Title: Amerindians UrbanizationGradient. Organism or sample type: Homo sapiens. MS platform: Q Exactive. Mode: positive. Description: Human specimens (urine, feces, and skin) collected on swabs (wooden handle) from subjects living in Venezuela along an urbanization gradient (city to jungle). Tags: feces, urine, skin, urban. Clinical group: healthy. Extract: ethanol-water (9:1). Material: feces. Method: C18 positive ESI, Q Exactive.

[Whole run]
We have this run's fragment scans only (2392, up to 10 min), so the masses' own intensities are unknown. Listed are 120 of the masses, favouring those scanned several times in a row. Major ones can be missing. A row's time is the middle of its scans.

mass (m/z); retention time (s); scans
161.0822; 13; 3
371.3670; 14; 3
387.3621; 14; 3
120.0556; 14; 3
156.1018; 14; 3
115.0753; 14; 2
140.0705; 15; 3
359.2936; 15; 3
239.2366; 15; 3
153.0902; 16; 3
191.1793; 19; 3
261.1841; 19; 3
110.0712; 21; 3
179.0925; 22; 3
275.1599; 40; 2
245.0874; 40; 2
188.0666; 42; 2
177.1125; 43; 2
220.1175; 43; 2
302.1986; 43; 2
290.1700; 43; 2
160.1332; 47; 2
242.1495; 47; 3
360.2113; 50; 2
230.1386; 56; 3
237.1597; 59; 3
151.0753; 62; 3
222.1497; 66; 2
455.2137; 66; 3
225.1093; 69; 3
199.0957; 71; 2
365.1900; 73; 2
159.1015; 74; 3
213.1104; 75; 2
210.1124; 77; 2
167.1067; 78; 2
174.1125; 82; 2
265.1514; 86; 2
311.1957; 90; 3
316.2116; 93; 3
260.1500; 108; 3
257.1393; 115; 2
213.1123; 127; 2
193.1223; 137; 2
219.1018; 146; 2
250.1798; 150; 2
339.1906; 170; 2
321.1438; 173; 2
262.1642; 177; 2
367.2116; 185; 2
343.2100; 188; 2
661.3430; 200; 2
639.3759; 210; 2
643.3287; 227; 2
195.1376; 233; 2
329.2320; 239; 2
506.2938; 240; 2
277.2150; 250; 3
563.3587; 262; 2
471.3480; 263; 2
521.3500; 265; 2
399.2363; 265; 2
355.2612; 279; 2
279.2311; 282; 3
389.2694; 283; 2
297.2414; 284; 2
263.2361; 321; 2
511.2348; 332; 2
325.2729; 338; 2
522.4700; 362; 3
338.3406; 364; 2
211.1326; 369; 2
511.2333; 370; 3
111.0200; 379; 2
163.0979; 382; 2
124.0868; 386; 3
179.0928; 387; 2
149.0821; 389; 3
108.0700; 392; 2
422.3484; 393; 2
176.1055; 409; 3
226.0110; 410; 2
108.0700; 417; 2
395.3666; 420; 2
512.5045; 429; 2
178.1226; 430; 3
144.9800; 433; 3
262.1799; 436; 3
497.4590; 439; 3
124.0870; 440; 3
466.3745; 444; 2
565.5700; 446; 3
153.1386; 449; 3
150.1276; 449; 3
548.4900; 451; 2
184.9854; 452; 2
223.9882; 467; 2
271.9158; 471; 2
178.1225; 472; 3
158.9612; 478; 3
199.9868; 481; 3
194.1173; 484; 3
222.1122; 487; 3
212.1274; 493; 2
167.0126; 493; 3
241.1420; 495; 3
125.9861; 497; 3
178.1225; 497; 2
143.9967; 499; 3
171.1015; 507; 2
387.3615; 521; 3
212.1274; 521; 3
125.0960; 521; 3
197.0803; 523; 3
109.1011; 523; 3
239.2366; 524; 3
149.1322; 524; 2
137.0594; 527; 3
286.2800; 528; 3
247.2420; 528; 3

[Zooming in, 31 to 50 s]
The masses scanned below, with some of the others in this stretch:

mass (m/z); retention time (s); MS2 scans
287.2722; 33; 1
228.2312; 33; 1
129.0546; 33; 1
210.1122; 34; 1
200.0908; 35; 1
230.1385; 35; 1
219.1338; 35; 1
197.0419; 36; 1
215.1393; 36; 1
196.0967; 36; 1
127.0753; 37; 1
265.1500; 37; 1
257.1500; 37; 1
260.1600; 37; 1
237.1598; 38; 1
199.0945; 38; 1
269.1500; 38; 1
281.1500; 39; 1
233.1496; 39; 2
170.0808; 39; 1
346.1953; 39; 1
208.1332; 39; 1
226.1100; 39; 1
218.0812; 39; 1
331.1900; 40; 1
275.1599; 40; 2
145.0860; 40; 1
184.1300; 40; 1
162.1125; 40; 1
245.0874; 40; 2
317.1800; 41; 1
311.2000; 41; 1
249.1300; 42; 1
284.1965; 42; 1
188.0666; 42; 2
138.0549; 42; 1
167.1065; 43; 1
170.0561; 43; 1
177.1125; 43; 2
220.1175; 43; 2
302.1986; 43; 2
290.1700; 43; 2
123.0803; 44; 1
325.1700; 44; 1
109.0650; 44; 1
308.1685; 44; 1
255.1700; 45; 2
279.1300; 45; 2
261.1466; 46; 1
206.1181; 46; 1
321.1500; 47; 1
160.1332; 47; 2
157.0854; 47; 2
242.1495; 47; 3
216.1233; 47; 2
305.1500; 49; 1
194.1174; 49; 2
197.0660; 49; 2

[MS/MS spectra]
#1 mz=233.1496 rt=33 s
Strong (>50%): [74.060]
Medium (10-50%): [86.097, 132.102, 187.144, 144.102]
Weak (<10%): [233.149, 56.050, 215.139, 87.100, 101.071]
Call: C10H21N2O4+; most likely C10H20N2O4 as [M+H]+. No structure assigned. Likely class: Carboxylic acids and derivatives.
Annotated peaks:
- 233.149 = precursor
- 215.139 = C10H19N2O3+ (loss of H2O)
- 187.144 = C9H19N2O2+ (loss of CH2O2)
- 144.102 = C7H14NO2+ (loss of C3H7NO2)
- 132.102 = C6H14NO2+
- 101.071 = C4H9N2O+
- 86.097 = C5H12N+
- 74.060 = C3H8NO+
- 56.050 = C3H6N+

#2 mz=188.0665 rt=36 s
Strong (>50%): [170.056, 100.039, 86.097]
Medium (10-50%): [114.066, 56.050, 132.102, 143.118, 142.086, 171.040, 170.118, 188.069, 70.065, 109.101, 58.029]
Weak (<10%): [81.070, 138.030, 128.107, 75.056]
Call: Composition C6H10N3O4+; not identified further.
Annotated peaks:
- 171.040 = C6H7N2O4+ (loss of NH3)
- 170.056 = C6H8N3O3+ (loss of H2O)
- 138.030 = C5H4N3O2+
- 114.066 = C4H8N3O+ (loss of C2H2O3)
- 100.039 = C4H6NO2+ (loss of C2H4N2O2)
- 75.056 = C2H7N2O+
- 70.065 = C4H8N+
- 58.029 = C2H4NO+
- 56.050 = C3H6N+

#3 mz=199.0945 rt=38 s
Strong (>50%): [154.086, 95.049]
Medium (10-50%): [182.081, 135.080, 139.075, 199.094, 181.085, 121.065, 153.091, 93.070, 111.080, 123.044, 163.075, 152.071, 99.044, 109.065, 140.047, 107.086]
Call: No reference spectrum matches. Formula: undetermined.

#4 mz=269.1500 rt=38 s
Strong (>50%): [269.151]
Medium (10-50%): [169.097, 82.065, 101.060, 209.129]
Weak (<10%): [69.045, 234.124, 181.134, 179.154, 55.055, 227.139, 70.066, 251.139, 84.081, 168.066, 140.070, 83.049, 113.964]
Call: Best ion formula, uncertain: C13H21N2O4+. A better scan would help confirm this.
Annotated peaks:
- 269.151 = precursor
- 251.139 = C13H19N2O3+ (loss of H2O)
- 227.139 = C11H19N2O3+ (loss of C2H2O)
- 209.129 = C11H17N2O2+ (loss of C2H4O2)
- 181.134 = C10H17N2O+ (loss of C3H4O3)
- 179.154 = C11H19N2+ (loss of C2H2O4)
- 169.097 = C8H13N2O2+
- 168.066 = C8H10NO3+
- 140.070 = C7H10NO2+
- 101.060 = C5H9O2+
- 84.081 = C5H10N+
- 83.049 = C5H7O+
- 82.065 = C5H8N+
- 70.066 = C4H8N+
- 69.045 = C3H5N2+
- 55.055 = C4H7+

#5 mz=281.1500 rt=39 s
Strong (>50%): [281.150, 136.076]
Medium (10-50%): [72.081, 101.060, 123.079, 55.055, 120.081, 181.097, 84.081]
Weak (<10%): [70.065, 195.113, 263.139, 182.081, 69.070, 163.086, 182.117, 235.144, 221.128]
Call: C14H21N2O4+; most likely C14H20N2O4 as [M+H]+. No structure assigned. Likely class: Carboxylic acids and derivatives.
Annotated peaks:
- 281.150 = precursor
- 263.139 = C14H19N2O3+ (loss of H2O)
- 235.144 = C13H19N2O2+ (loss of CH2O2)
- 221.128 = C12H17N2O2+ (loss of C2H4O2)
- 195.113 = C10H15N2O2+ (loss of C4H6O2)
- 182.117 = C10H16NO2+ (loss of C4H5NO2)
- 182.081 = C9H12NO3+ (loss of C5H9NO)
- 181.097 = C9H13N2O2+
- 163.086 = C9H11N2O+
- 136.076 = C8H10NO+
- 120.081 = C8H10N+
- 101.060 = C5H9O2+
- 84.081 = C5H10N+
- 72.081 = C4H10N+
- 70.065 = C4H8N+
- 69.070 = C5H9+
- 55.055 = C4H7+

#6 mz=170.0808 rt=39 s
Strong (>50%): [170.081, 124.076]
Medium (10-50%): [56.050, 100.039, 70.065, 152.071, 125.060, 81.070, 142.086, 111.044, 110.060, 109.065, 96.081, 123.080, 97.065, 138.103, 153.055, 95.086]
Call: C8H12NO3+; most likely C8H11NO3 as [M+H]+. No structure assigned.
Annotated peaks:
- 170.081 = precursor
- 153.055 = C8H9O3+ (loss of NH3)
- 152.071 = C8H10NO2+ (loss of H2O)
- 142.086 = C7H12NO2+ (loss of CO)
- 125.060 = C7H9O2+ (loss of CH3NO)
- 124.076 = C7H10NO+ (loss of CH2O2)
- 111.044 = C6H7O2+ (loss of C2H5NO)
- 110.060 = C6H8NO+ (loss of C2H4O2)
- 109.065 = C7H9O+ (loss of CH3NO2)
- 100.039 = C4H6NO2+ (loss of C4H6O)
- 97.065 = C6H9O+ (loss of C2H3NO2)
- 96.081 = C6H10N+ (loss of C2H2O3)
- 95.086 = C7H11+ (loss of CHNO3)
- 81.070 = C6H9+ (loss of C2H3NO3)
- 70.065 = C4H8N+
- 56.050 = C3H6N+

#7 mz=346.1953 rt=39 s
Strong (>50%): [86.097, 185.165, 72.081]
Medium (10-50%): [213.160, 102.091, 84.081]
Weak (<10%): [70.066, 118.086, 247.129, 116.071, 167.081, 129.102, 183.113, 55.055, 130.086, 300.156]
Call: C15H28N3O6+; most likely C15H27N3O6 as [M+H]+. No structure assigned. Likely class: Polypeptides.
Chance of each structure for C15H27N3O6 [M+H]+:
- Val-Leu-Asp, CC(C)CC(NC(=O)C(N)C(C)C)C(=O)NC(CC(=O)O)C(=O)O 0.11
- Val-Ile-Asp, CCC(C)C(NC(=O)C(N)C(C)C)C(=O)NC(CC(=O)O)C(=O)O 0.05
- Leu-Val-Asp, CC(C)CC(N)C(=O)NC(C(=O)NC(CC(=O)O)C(=O)O)C(C)C 0.03
- none of these 0.81
Annotated peaks:
- 300.156 = C13H22N3O5+ (loss of C2H6O)
- 247.129 = C10H19N2O5+ (loss of C5H9NO)
- 213.160 = C11H21N2O2+
- 185.165 = C10H21N2O+
- 183.113 = C9H15N2O2+
- 167.081 = C8H11N2O2+
- 130.086 = C6H12NO2+
- 129.102 = C6H13N2O+
- 118.086 = C5H12NO2+
- 116.071 = C5H10NO2+
- 102.091 = C5H12NO+
- 86.097 = C5H12N+
- 84.081 = C5H10N+
- 72.081 = C4H10N+
- 70.066 = C4H8N+
- 55.055 = C4H7+

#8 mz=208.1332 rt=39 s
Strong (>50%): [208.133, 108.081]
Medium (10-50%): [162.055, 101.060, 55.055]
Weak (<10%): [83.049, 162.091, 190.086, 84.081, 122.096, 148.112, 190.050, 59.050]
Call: Composition C12H18NO2+; not identified further.
Annotated peaks:
- 208.133 = precursor
- 162.091 = C10H12NO+ (loss of C2H6O)
- 148.112 = C10H14N+ (loss of C2H4O2)
- 122.096 = C8H12N+ (loss of C4H6O2)
- 108.081 = C7H10N+
- 101.060 = C5H9O2+
- 84.081 = C5H10N+
- 83.049 = C5H7O+
- 59.050 = C3H7O+
- 55.055 = C4H7+

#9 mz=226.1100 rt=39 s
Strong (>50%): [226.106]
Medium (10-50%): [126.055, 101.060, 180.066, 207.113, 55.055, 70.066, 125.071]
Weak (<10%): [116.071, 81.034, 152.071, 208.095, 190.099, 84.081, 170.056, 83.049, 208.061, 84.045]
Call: C11H16NO4+; most likely C11H15NO4 as [M+H]+. No structure assigned.
Annotated peaks:
- 226.106 = precursor
- 180.066 = C9H10NO3+ (loss of C2H6O)
- 170.056 = C8H10O4+•
- 152.071 = C8H10NO2+ (loss of C3H6O2)
- 126.055 = C6H8NO2+
- 116.071 = C5H10NO2+
- 101.060 = C5H9O2+
- 84.081 = C5H10N+
- 84.045 = C4H6NO+
- 83.049 = C5H7O+
- 81.034 = C5H5O+
- 70.066 = C4H8N+
- 55.055 = C4H7+

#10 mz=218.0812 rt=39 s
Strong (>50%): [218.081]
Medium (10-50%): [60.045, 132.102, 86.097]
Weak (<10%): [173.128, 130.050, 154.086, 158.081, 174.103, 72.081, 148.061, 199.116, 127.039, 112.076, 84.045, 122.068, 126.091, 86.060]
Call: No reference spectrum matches. Formula: undetermined. Fragments with one fitting formula: 86.060 C4H8NO+, 84.045 C4H6NO+, 60.045 C2H6NO+. Possible markers: 84.045 (glutamate or glutamine fragment).

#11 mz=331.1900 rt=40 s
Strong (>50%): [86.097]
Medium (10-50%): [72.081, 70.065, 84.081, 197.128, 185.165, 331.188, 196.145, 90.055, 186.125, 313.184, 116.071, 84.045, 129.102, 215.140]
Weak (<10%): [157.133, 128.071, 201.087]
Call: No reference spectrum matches. Formula: undetermined. Fragments with one fitting formula: 116.071 C5H10NO2+, 90.055 C3H8NO2+, 86.097 C5H12N+, 84.081 C5H10N+, 84.045 C4H6NO+, 72.081 C4H10N+, 70.065 C4H8N+. Possible markers: 86.097 (leucine or isoleucine immonium), 84.081 (lysine or pipecolate immonium), 70.065 (proline immonium).

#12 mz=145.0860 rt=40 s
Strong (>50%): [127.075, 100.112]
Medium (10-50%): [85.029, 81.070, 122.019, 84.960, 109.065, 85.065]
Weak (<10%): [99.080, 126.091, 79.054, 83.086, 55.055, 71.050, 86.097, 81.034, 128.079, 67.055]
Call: C7H13O3+; most likely C7H12O3 as [M+H]+. No structure assigned.
Chance of each structure for C7H12O3 [M+H]+:
- 3-(oxolan-2-yl)propanoic acid, O=C(O)CCC1CCCO1 0.06
- 5-(2-hydroxypropyl)oxolan-2-one, CC(O)CC1CCC(=O)O1 0.04
- none of these 0.90
Annotated peaks:
- 127.075 = C7H11O2+ (loss of H2O)
- 109.065 = C7H9O+ (loss of 2 H2O)
- 99.080 = C6H11O+ (loss of CH2O2)
- 85.065 = C5H9O+ (loss of C2H4O2)
- 85.029 = C4H5O2+ (loss of C3H8O)
- 83.086 = C6H11+ (loss of CH2O3)
- 81.070 = C6H9+ (loss of CH2O2 + H2O)
- 81.034 = C5H5O+
- 79.054 = C6H7+
- 71.050 = C4H7O+ (loss of C3H6O2)
- 67.055 = C5H7+ (loss of C2H6O3)
- 55.055 = C4H7+ (loss of C3H6O3)

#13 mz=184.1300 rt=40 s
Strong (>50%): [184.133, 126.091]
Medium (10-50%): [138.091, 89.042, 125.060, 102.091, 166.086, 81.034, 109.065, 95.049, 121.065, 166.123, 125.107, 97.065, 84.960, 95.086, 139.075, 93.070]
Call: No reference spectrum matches. Formula: undetermined.

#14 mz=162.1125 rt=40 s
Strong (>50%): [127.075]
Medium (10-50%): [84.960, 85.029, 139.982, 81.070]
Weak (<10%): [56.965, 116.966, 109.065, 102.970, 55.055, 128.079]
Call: Appears at about the same time as scan 12, and the two masses fit one molecule, C7H12O3, as [M+H]+ there and [M+NH4]+ here. So this ion is probably C7H16NO3+.
Annotated peaks:
- 127.075 = C7H11O2+ (loss of H2O + NH3)
- 109.065 = C7H9O+ (loss of 2 H2O + NH3)
- 85.029 = C4H5O2+
- 81.070 = C6H9+
- 55.055 = C4H7+

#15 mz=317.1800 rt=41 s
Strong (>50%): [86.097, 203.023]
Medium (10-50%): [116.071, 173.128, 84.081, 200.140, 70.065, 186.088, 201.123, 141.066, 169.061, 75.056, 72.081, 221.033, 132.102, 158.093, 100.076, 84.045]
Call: C13H25N4O5+; most likely C13H24N4O5 as [M+H]+. No structure assigned.
Annotated peaks:
- 201.123 = C9H17N2O3+
- 200.140 = C9H18N3O2+
- 186.088 = C7H12N3O3+
- 173.128 = C8H17N2O2+
- 169.061 = C7H9N2O3+
- 158.093 = C6H12N3O2+
- 141.066 = C6H9N2O2+
- 132.102 = C6H14NO2+
- 116.071 = C5H10NO2+
- 100.076 = C5H10NO+
- 86.097 = C5H12N+
- 84.081 = C5H10N+
- 84.045 = C4H6NO+
- 75.056 = C2H7N2O+
- 72.081 = C4H10N+
- 70.065 = C4H8N+

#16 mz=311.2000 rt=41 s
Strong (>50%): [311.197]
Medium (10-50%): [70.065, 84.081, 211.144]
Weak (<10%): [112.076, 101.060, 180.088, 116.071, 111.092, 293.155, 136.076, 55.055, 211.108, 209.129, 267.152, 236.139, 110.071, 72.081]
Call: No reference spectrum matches. Formula: undetermined. Fragments with one fitting formula: 111.092 C6H11N2+, 84.081 C5H10N+, 72.081 C4H10N+, 70.065 C4H8N+, 55.055 C4H7+. Possible markers: 84.081 (lysine or pipecolate immonium), 70.065 (proline immonium).

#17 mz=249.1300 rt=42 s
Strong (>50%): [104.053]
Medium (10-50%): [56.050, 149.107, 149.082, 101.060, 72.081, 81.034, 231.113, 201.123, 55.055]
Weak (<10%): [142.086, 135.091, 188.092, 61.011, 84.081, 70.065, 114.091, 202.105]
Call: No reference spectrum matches. Formula: undetermined. Fragments with one fitting formula: 135.091 C8H11N2+, 55.055 C4H7+.

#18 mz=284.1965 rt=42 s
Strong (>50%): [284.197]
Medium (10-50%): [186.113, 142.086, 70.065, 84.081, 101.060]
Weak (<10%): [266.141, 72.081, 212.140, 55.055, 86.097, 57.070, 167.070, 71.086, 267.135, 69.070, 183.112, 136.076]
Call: Best ion formula, uncertain: C14H26N3O3+.
Annotated peaks:
- 284.197 = precursor
- 212.140 = C10H18N3O2+ (loss of C4H8O)
- 186.113 = C9H16NO3+ (loss of C5H10N2)
- 183.112 = C9H15N2O2+
- 167.070 = C9H11O3+
- 142.086 = C7H12NO2+
- 136.076 = C8H10NO+
- 101.060 = C5H9O2+
- 86.097 = C5H12N+
- 84.081 = C5H10N+
- 72.081 = C4H10N+
- 71.086 = C5H11+
- 70.065 = C4H8N+
- 69.070 = C5H9+
- 57.070 = C4H9+
- 55.055 = C4H7+

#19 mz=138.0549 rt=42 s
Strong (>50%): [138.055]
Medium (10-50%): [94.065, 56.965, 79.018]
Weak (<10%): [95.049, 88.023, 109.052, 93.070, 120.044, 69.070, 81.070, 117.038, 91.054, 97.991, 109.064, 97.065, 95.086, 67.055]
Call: Composition C7H8NO2+; not identified further.
Annotated peaks:
- 138.055 = precursor
- 120.044 = C7H6NO+ (loss of H2O)
- 109.052 = C6H7NO+•
- 95.049 = C6H7O+ (loss of HNCO)
- 94.065 = C6H8N+ (loss of CO2)
- 79.018 = C5H3O+ (loss of C2H5NO)
- 67.055 = C5H7+ (loss of C2HNO2)

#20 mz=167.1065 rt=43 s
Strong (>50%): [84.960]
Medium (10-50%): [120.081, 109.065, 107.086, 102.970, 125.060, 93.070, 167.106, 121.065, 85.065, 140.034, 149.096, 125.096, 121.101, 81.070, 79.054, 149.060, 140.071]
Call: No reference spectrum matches. Formula: undetermined. Losses from the precursor: H2O to 149.096, C3H6 to 125.060, C2H6O to 121.065, C2H4O2 to 107.086. Fragments with one fitting formula: 120.081 C8H10N+, 107.086 C8H11+, 93.070 C7H9+, 81.070 C6H9+, 79.054 C6H7+. Possible markers: 120.081 (phenylalanine immonium).

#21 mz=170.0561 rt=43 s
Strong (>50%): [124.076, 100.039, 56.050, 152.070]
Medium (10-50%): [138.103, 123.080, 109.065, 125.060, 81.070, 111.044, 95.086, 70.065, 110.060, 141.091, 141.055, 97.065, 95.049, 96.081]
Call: Best ion formula, uncertain: C6H8N3O3+. This ion alone may not settle the call.

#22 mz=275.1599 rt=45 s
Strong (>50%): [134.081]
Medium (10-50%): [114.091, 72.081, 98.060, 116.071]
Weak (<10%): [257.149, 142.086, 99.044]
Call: C12H23N2O5+; most likely C12H22N2O5 as [M+H]+. No structure assigned. Likely class: Carboxylic acids and derivatives.
Chance of each structure for C12H22N2O5 [M+H]+:
- CC(=O)NC(C(=O)NCC(C)(O)CC(=O)O)C(C)C 0.49
- none of these 0.51
Annotated peaks:
- 257.149 = C12H21N2O4+ (loss of H2O)
- 142.086 = C7H12NO2+
- 134.081 = C5H12NO3+
- 116.071 = C5H10NO2+
- 114.091 = C6H12NO+
- 99.044 = C5H7O2+
- 98.060 = C5H8NO+
- 72.081 = C4H10N+

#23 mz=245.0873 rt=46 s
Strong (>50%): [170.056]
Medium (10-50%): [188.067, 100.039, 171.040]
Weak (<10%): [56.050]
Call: C8H13N4O5+; most likely C8H12N4O5 as [M+H]+. No structure assigned.
Annotated peaks:
- 188.067 = C6H10N3O4+ (loss of C2H3NO)
- 171.040 = C6H7N2O4+ (loss of C2H6N2O)
- 170.056 = C6H8N3O3+ (loss of C2H5NO2)
- 100.039 = C4H6NO2+
- 56.050 = C3H6N+

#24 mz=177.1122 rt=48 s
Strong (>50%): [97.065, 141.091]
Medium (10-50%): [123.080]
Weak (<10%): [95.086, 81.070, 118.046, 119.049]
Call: C8H17O4+; most likely C8H16O4 as [M+H]+. No structure assigned.
Chance of each structure for C8H16O4 [M+H]+:
- CC(O)C1(O)CCC(O)OC1C (in silico) 0.18
- 2,3-Dihydropyrenophorolic acid, CC(O)CCC(O)CCC(=O)O 0.04
- none of these 0.78
Annotated peaks:
- 141.091 = C8H13O2+ (loss of 2 H2O)
- 123.080 = C8H11O+ (loss of 3 H2O)
- 97.065 = C6H9O+
- 95.086 = C7H11+
- 81.070 = C6H9+

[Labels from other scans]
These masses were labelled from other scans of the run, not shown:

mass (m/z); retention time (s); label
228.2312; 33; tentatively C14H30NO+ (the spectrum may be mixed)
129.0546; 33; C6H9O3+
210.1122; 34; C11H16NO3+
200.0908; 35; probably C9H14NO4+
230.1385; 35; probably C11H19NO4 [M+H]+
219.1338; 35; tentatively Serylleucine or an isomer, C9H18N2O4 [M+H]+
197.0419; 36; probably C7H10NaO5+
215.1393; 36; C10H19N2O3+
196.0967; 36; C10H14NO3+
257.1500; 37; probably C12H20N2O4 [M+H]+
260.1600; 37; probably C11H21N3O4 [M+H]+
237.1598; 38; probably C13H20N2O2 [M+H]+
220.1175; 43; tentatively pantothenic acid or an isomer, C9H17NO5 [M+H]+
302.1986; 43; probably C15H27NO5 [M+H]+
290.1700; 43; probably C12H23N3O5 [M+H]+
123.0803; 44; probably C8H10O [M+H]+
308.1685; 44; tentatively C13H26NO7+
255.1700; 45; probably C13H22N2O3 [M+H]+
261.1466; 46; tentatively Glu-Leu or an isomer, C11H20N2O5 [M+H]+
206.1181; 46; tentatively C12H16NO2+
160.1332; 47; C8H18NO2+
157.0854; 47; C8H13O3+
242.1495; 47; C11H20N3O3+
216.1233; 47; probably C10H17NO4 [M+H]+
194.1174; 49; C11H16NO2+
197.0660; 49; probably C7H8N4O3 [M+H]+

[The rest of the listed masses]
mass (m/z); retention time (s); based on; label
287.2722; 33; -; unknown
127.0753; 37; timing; probably [M+H-H2O]+ of the molecule that gives 145.0860 (C7H12O3)
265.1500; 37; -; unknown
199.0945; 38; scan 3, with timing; probably [M+Na]+ of the molecule that gives 177.1125 (C8H16O4)
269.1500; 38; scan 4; tentatively C13H21N2O4+
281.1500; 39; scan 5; probably C14H20N2O4 [M+H]+
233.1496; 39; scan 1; probably C10H20N2O4 [M+H]+
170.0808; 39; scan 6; probably C8H11NO3 [M+H]+
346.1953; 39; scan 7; probably C15H27N3O6 [M+H]+
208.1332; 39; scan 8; C12H18NO2+
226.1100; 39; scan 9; probably C11H15NO4 [M+H]+
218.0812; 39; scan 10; unknown
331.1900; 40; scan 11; unknown
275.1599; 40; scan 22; probably C12H22N2O5 [M+H]+
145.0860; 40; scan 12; probably C7H12O3 [M+H]+
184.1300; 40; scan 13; unknown
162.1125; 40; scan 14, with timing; probably [M+NH4]+ of the molecule that gives 145.0860 (C7H12O3)
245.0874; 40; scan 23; probably C8H12N4O5 [M+H]+
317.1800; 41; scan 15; probably C13H24N4O5 [M+H]+
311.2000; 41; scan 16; unknown
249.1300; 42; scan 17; unknown
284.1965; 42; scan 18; tentatively C14H26N3O3+
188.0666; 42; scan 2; C6H10N3O4+
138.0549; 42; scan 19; C7H8NO2+
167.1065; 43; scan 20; unknown
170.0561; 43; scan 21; tentatively C6H8N3O3+
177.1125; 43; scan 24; probably C8H16O4 [M+H]+
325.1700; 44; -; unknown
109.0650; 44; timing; probably [M+H-2H2O]+ of the molecule that gives 145.0860 (C7H12O3)
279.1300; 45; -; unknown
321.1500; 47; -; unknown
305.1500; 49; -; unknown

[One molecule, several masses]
- At 40 s, 4 masses probably come from one molecule, C7H12O3: 145.0860 [M+H]+, 162.1125 [M+NH4]+, 127.0753 [M+H-H2O]+ and 109.0650 [M+H-2H2O]+.
- At 43 s, 2 masses probably come from one molecule, C8H16O4: 177.1125 [M+H]+ and 199.0945 [M+Na]+.